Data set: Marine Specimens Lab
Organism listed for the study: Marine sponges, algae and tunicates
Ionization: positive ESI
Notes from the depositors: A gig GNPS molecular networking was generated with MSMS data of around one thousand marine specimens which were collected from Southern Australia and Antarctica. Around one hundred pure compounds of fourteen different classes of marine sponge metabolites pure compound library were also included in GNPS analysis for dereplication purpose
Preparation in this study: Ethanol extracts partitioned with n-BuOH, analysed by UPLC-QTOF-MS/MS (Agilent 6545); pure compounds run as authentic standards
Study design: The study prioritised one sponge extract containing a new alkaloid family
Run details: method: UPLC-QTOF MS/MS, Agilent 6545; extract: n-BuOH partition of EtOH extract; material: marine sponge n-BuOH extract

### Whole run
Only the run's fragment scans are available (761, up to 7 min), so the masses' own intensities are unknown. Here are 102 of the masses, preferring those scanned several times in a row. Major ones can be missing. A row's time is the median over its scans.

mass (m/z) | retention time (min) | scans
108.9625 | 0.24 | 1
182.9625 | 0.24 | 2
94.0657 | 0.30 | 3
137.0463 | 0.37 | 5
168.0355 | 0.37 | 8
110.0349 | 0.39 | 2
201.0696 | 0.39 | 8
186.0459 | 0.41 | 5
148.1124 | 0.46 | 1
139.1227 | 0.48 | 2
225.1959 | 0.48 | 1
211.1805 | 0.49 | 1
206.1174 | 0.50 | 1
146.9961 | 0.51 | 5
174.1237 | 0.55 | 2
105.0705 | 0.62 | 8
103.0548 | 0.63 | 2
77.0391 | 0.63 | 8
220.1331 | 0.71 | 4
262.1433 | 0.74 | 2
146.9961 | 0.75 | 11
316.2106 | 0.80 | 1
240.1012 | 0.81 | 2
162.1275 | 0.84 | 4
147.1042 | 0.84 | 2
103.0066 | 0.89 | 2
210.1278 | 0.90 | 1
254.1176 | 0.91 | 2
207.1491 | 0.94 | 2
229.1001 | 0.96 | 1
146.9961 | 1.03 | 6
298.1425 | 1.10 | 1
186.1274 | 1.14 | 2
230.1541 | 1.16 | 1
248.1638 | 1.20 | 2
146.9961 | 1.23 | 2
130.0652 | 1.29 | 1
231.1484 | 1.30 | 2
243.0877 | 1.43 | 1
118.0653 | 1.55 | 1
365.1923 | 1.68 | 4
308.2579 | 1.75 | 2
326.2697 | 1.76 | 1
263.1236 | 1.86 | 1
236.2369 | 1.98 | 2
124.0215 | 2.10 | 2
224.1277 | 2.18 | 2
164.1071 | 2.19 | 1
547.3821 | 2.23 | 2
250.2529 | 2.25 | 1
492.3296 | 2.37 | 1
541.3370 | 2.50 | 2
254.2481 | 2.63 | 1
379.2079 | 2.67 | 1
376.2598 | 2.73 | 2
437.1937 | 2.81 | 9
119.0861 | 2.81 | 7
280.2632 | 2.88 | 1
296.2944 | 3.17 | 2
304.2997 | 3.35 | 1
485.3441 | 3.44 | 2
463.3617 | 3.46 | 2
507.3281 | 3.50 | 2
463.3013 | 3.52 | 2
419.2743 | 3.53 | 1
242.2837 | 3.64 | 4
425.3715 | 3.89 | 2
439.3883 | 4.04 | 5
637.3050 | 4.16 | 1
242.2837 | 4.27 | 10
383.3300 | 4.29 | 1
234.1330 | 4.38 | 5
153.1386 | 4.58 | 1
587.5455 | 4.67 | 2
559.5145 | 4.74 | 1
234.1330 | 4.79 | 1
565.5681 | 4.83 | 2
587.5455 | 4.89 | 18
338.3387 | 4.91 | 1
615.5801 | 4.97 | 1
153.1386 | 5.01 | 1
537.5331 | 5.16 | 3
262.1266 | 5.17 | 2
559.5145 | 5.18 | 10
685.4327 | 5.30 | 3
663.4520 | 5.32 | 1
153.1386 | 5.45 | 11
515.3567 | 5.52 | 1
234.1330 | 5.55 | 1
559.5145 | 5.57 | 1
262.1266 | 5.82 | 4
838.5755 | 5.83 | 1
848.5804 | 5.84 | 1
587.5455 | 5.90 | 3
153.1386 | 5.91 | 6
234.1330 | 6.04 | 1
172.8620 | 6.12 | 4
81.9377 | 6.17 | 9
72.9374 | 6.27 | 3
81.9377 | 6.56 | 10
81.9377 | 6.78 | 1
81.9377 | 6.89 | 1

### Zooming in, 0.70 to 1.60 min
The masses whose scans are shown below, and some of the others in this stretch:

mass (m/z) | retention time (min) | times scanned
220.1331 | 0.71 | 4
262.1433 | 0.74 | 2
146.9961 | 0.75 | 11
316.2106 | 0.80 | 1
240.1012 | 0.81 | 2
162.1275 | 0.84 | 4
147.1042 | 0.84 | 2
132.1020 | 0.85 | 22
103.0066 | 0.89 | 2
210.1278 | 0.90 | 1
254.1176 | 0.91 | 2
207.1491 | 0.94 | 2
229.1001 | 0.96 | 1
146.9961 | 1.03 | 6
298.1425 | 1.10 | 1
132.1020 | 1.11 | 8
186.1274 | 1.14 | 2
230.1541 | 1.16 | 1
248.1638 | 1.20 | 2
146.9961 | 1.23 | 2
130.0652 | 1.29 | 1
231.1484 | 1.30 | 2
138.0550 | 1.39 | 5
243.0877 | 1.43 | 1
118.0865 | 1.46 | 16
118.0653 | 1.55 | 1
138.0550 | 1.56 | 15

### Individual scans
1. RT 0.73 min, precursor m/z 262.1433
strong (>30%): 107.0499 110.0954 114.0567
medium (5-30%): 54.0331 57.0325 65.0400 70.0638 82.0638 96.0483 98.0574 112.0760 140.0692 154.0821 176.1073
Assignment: Tentative composition C15H20NO3+.
Possible structures for C15H19NO3 [M+H]+ (probability):
  0.10 CC#CC(O)(C#CC)C(=O)OC1CN2CCC1CC2
  0.08 1-azabicyclo[2.2.2]octan-3-yl 2-phenoxyacetate, O=C(COc1ccccc1)OC1CN2CCC1CC2
  0.82 other
Annotated peaks:
  176.1073 C11H14NO+
  140.0692 C7H10NO2+
  112.0760 C6H10NO+
  110.0954 C7H12N+
  107.0499 C7H7O+
  82.0638 C5H8N+
  70.0638 C4H8N+
  57.0325 C3H5O+
  54.0331 C3H4N+

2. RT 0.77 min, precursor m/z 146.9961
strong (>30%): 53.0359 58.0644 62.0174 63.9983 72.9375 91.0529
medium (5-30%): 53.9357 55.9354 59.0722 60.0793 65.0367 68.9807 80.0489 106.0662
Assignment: Reads as inorganic or metal-containing ion. A better scan would help confirm this.

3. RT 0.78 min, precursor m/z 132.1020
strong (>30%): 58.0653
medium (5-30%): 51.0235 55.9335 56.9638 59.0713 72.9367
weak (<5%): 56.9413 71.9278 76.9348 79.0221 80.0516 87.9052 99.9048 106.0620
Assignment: Ion C6H14NO2+, likely [M+H]+ of C6H13NO2; structure open. Likely class: Carboxylic acids and derivatives.
Annotated peaks:
  58.0653 C3H8N+
  51.0235 C4H3+

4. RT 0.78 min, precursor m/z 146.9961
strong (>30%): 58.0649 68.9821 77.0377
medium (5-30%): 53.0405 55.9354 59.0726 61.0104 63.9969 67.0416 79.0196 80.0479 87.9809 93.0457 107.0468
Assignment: Reads as inorganic or metal-containing ion. A better scan would help confirm this.

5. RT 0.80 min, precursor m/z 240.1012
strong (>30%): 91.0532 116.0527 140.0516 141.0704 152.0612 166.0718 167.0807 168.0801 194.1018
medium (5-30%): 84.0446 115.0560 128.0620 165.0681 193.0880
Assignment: Tentative composition C15H14NO2+.
Annotated peaks:
  168.0801 C12H10N+
  165.0681 C13H9+
  141.0704 C11H9+
  91.0532 C7H7+
  84.0446 C4H6NO+

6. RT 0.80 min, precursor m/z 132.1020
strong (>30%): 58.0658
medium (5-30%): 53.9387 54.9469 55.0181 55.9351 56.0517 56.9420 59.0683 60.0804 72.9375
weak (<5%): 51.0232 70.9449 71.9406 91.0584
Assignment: Ion C6H14NO2+, likely [M+H]+ of C6H13NO2; structure open.
Annotated peaks:
  60.0804 C3H10N+
  58.0658 C3H8N+
  55.0181 C3H3O+
  51.0232 C4H3+

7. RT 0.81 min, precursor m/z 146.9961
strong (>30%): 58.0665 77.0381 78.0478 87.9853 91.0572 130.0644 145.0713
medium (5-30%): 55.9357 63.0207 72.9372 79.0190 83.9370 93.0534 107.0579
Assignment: Reads as inorganic or metal-containing ion. A better scan would help confirm this.

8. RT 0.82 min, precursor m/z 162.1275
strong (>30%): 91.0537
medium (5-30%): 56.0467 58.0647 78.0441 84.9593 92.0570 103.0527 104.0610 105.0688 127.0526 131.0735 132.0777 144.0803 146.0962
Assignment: Ion formula C11H16N+; adduct and structure open.
Annotated peaks:
  146.0962 C10H12N+
  105.0688 C8H9+
  103.0527 C8H7+
  91.0537 C7H7+
  58.0647 C3H8N+

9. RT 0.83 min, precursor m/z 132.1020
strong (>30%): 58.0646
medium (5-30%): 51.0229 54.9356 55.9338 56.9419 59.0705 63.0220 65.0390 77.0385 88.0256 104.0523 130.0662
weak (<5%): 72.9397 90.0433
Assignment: Ion C6H14NO2+, likely [M+H]+ of C6H13NO2; structure open.
Annotated peaks:
  65.0390 C5H5+
  63.0220 C5H3+
  58.0646 C3H8N+
  51.0229 C4H3+

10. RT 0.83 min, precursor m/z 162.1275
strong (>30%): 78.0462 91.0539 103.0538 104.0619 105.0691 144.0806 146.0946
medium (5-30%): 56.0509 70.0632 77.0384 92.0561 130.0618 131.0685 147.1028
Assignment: Ion formula C11H16N+; adduct and structure open.
Annotated peaks:
  105.0691 C8H9+
  103.0538 C8H7+
  91.0539 C7H7+
  77.0384 C6H5+
  56.0509 C3H6N+

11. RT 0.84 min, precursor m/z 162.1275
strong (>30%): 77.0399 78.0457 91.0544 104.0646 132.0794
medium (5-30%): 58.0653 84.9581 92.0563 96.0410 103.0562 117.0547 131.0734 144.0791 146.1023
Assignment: Ion C11H16N+, likely [M+H]+ of C11H15N; structure open.
Annotated peaks:
  132.0794 C9H10N+
  91.0544 C7H7+
  77.0399 C6H5+
  58.0653 C3H8N+

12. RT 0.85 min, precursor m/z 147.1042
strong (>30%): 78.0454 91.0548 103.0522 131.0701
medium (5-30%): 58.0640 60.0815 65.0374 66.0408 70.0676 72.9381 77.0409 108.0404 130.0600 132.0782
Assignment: By mass alone: 91.0548 C7H7+.

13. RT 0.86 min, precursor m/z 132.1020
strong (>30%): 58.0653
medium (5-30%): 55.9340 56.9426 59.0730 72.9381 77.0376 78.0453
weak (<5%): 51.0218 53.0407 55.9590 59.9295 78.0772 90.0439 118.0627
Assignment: Ion C6H14NO2+, likely [M+H]+ of C6H13NO2; structure open.
Annotated peaks:
  58.0653 C3H8N+

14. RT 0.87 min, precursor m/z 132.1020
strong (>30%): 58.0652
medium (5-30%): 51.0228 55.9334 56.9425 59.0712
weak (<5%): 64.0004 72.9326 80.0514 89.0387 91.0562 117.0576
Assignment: Ion C6H14NO2+, likely [M+H]+ of C6H13NO2; structure open.
Annotated peaks:
  58.0652 C3H8N+
  51.0228 C4H3+

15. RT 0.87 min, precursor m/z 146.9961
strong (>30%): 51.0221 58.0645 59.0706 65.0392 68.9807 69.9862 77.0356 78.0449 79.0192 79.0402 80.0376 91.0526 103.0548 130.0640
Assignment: Reads as inorganic or metal-containing ion. A better scan would help confirm this.

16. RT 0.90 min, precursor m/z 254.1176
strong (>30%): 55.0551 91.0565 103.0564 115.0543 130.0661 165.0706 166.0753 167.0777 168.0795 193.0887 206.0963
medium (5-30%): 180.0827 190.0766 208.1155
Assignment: Ion C16H16NO2+, likely [M+H]+ of C16H15NO2; structure open.
Annotated peaks:
  206.0963 C15H12N+
  168.0795 C12H10N+
  165.0706 C13H9+
  130.0661 C9H8N+
  115.0543 C9H7+
  55.0551 C4H7+

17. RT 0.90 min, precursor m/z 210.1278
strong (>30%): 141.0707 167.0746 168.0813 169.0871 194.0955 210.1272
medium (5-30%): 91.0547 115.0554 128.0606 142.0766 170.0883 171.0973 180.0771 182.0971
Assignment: Ion formula C15H16N+; adduct and structure open.
Possible structures for C15H15N [M+H]+ (probability):
  0.35 Centanafadine, c1ccc2cc(C34CNCC3C4)ccc2c1
  0.65 other
Annotated peaks:
  210.1272 C15H16N+ (precursor)
  194.0955 C14H12N+
  182.0971 C13H12N+
  168.0813 C12H10N+
  141.0707 C11H9+
  115.0554 C9H7+
  91.0547 C7H7+

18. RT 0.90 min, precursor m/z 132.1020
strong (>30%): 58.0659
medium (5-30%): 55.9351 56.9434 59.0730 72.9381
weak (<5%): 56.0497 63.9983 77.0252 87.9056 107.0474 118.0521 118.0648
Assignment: Ion C6H14NO2+, likely [M+H]+ of C6H13NO2; structure open.
Annotated peaks:
  58.0659 C3H8N+

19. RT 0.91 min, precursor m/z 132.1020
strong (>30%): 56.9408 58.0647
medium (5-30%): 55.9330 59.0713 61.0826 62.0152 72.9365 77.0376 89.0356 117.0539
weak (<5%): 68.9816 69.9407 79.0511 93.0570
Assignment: Ion C6H14NO2+, likely [M+H]+ of C6H13NO2; structure open. Likely class: Carboxylic acids and derivatives.
Annotated peaks:
  58.0647 C3H8N+

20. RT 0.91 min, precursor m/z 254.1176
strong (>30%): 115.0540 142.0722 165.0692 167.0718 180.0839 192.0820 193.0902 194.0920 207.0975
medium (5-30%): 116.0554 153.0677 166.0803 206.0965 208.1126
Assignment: Ion formula C16H16NO2+; adduct and structure open. A better scan would help confirm this.

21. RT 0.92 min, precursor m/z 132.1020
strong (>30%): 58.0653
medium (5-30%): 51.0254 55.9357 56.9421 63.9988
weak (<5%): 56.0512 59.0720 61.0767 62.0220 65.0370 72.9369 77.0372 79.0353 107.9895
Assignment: Ion C6H14NO2+, likely [M+H]+ of C6H13NO2; structure open.
Annotated peaks:
  65.0370 C5H5+
  58.0653 C3H8N+

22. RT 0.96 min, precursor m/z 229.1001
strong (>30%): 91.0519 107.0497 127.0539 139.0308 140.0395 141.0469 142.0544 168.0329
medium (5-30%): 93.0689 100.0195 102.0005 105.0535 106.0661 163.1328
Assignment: Candidate ion formulas, none certain: C10H17N2O2S+ 0.16.

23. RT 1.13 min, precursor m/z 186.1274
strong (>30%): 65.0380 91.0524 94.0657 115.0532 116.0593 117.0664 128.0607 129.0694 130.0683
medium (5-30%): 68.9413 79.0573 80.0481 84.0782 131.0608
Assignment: Ion C13H16N+, likely [M+H]+ of C13H15N; structure open.
Annotated peaks:
  129.0694 C10H9+
  115.0532 C9H7+
  94.0657 C6H8N+
  80.0481 C5H6N+
  65.0380 C5H5+

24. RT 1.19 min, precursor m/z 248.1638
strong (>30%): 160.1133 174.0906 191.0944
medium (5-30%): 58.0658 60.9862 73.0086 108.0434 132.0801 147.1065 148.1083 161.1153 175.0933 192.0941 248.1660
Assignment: Ion C15H22NO2+, likely [M+H]+ of C15H21NO2; structure open.
Annotated peaks:
  248.1660 C15H22NO2+ (precursor)
  174.0906 C11H12NO+
  160.1133 C11H14N+
  132.0801 C9H10N+
  108.0434 C6H6NO+
  58.0658 C3H8N+

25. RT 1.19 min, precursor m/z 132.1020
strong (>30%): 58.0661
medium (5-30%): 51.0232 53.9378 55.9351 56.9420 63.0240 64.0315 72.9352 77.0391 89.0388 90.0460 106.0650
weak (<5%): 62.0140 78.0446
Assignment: Ion formula C6H14NO2+; adduct and structure open.
Annotated peaks:
  63.0240 C5H3+
  58.0661 C3H8N+
  51.0232 C4H3+

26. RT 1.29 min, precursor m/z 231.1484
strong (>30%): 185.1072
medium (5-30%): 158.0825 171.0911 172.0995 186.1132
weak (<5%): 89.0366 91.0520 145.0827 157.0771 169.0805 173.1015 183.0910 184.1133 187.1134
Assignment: Ion C14H19N2O+, likely [M+H]+ of C14H18N2O; structure open.
Annotated peaks:
  185.1072 C12H13N2+
  171.0911 C11H11N2+
  157.0771 C10H9N2+

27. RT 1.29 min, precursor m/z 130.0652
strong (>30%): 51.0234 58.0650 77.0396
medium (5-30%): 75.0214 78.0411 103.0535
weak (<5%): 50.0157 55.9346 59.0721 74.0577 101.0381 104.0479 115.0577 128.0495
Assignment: Ion formula C9H8N+; adduct and structure open.
Annotated peaks:
  103.0535 C8H7+
  77.0396 C6H5+
  51.0234 C4H3+

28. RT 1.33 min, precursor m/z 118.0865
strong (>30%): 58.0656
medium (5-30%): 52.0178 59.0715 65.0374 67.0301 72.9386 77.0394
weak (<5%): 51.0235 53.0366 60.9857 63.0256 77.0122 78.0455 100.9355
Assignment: Ion formula C5H12NO2+; adduct and structure open.
Annotated peaks:
  65.0374 C5H5+
  58.0656 C3H8N+
  52.0178 C3H2N+

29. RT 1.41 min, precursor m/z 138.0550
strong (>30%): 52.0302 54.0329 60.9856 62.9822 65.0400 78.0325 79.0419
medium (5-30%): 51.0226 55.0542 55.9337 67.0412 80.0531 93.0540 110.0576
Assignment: Ion formula C7H8NO2+; adduct and structure open. Likely class: Pyridines and derivatives.
Annotated peaks:
  78.0325 C5H4N+
  55.0542 C4H7+
  54.0329 C3H4N+
  51.0226 C4H3+

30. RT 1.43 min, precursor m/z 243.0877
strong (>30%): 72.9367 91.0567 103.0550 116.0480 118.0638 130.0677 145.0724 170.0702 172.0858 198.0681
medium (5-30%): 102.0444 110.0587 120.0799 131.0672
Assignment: Tentatively lumichrome, Cc1cc2nc3[nH]c(=O)[nH]c(=O)c3nc2cc1C (C12H10N4O2, [M+H]+).

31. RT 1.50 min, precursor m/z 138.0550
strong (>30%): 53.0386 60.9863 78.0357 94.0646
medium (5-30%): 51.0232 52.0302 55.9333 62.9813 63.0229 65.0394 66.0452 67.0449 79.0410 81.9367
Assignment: Ion formula C7H8NO2+; adduct and structure open. Likely class: Pyridines and derivatives.
Annotated peaks:
  94.0646 C6H8N+
  65.0394 C5H5+
  63.0229 C5H3+
  53.0386 C4H5+
  51.0232 C4H3+

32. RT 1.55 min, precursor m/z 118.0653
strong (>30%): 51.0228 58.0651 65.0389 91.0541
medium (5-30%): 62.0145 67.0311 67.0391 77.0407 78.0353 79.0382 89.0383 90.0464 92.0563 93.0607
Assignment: Ion formula C8H8N+; adduct and structure open. Likely class: Indoles and derivatives.
Annotated peaks:
  91.0541 C7H7+
  89.0383 C7H5+
  65.0389 C5H5+
  51.0228 C4H3+

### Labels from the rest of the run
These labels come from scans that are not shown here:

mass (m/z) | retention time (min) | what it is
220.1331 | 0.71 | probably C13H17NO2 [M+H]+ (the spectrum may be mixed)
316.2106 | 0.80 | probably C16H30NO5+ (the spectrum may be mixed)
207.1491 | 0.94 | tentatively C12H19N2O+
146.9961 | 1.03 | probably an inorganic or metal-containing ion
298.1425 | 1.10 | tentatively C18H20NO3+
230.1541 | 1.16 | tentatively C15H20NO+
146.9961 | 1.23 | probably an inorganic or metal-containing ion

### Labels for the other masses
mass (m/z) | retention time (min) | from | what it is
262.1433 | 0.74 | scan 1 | tentatively C15H20NO3+
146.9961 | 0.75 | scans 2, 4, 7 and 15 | probably an inorganic or metal-containing ion
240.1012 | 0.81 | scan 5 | tentatively C15H14NO2+
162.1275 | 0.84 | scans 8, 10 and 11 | probably C11H15N [M+H]+
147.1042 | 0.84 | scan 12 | unassigned
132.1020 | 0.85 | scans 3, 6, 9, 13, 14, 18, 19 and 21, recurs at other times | probably C6H13NO2 [M+H]+ (perhaps background, or a peak's tail)
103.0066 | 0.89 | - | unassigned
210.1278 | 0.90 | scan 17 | C15H16N+
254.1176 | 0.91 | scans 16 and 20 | probably C16H15NO2 [M+H]+
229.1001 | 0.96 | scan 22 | unassigned
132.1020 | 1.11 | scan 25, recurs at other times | C6H14NO2+ (perhaps background, or a peak's tail)
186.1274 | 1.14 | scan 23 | probably C13H15N [M+H]+
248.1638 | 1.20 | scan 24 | probably C15H21NO2 [M+H]+
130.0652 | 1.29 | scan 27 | C9H8N+
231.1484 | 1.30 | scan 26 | probably C14H18N2O [M+H]+
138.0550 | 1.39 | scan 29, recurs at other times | C7H8NO2+ (perhaps background, or a peak's tail)
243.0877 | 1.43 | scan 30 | tentatively lumichrome, C12H10N4O2 [M+H]+
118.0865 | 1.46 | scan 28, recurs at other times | C5H12NO2+ (perhaps background, or a peak's tail)
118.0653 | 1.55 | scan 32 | C8H8N+
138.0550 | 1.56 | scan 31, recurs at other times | C7H8NO2+ (perhaps background, or a peak's tail)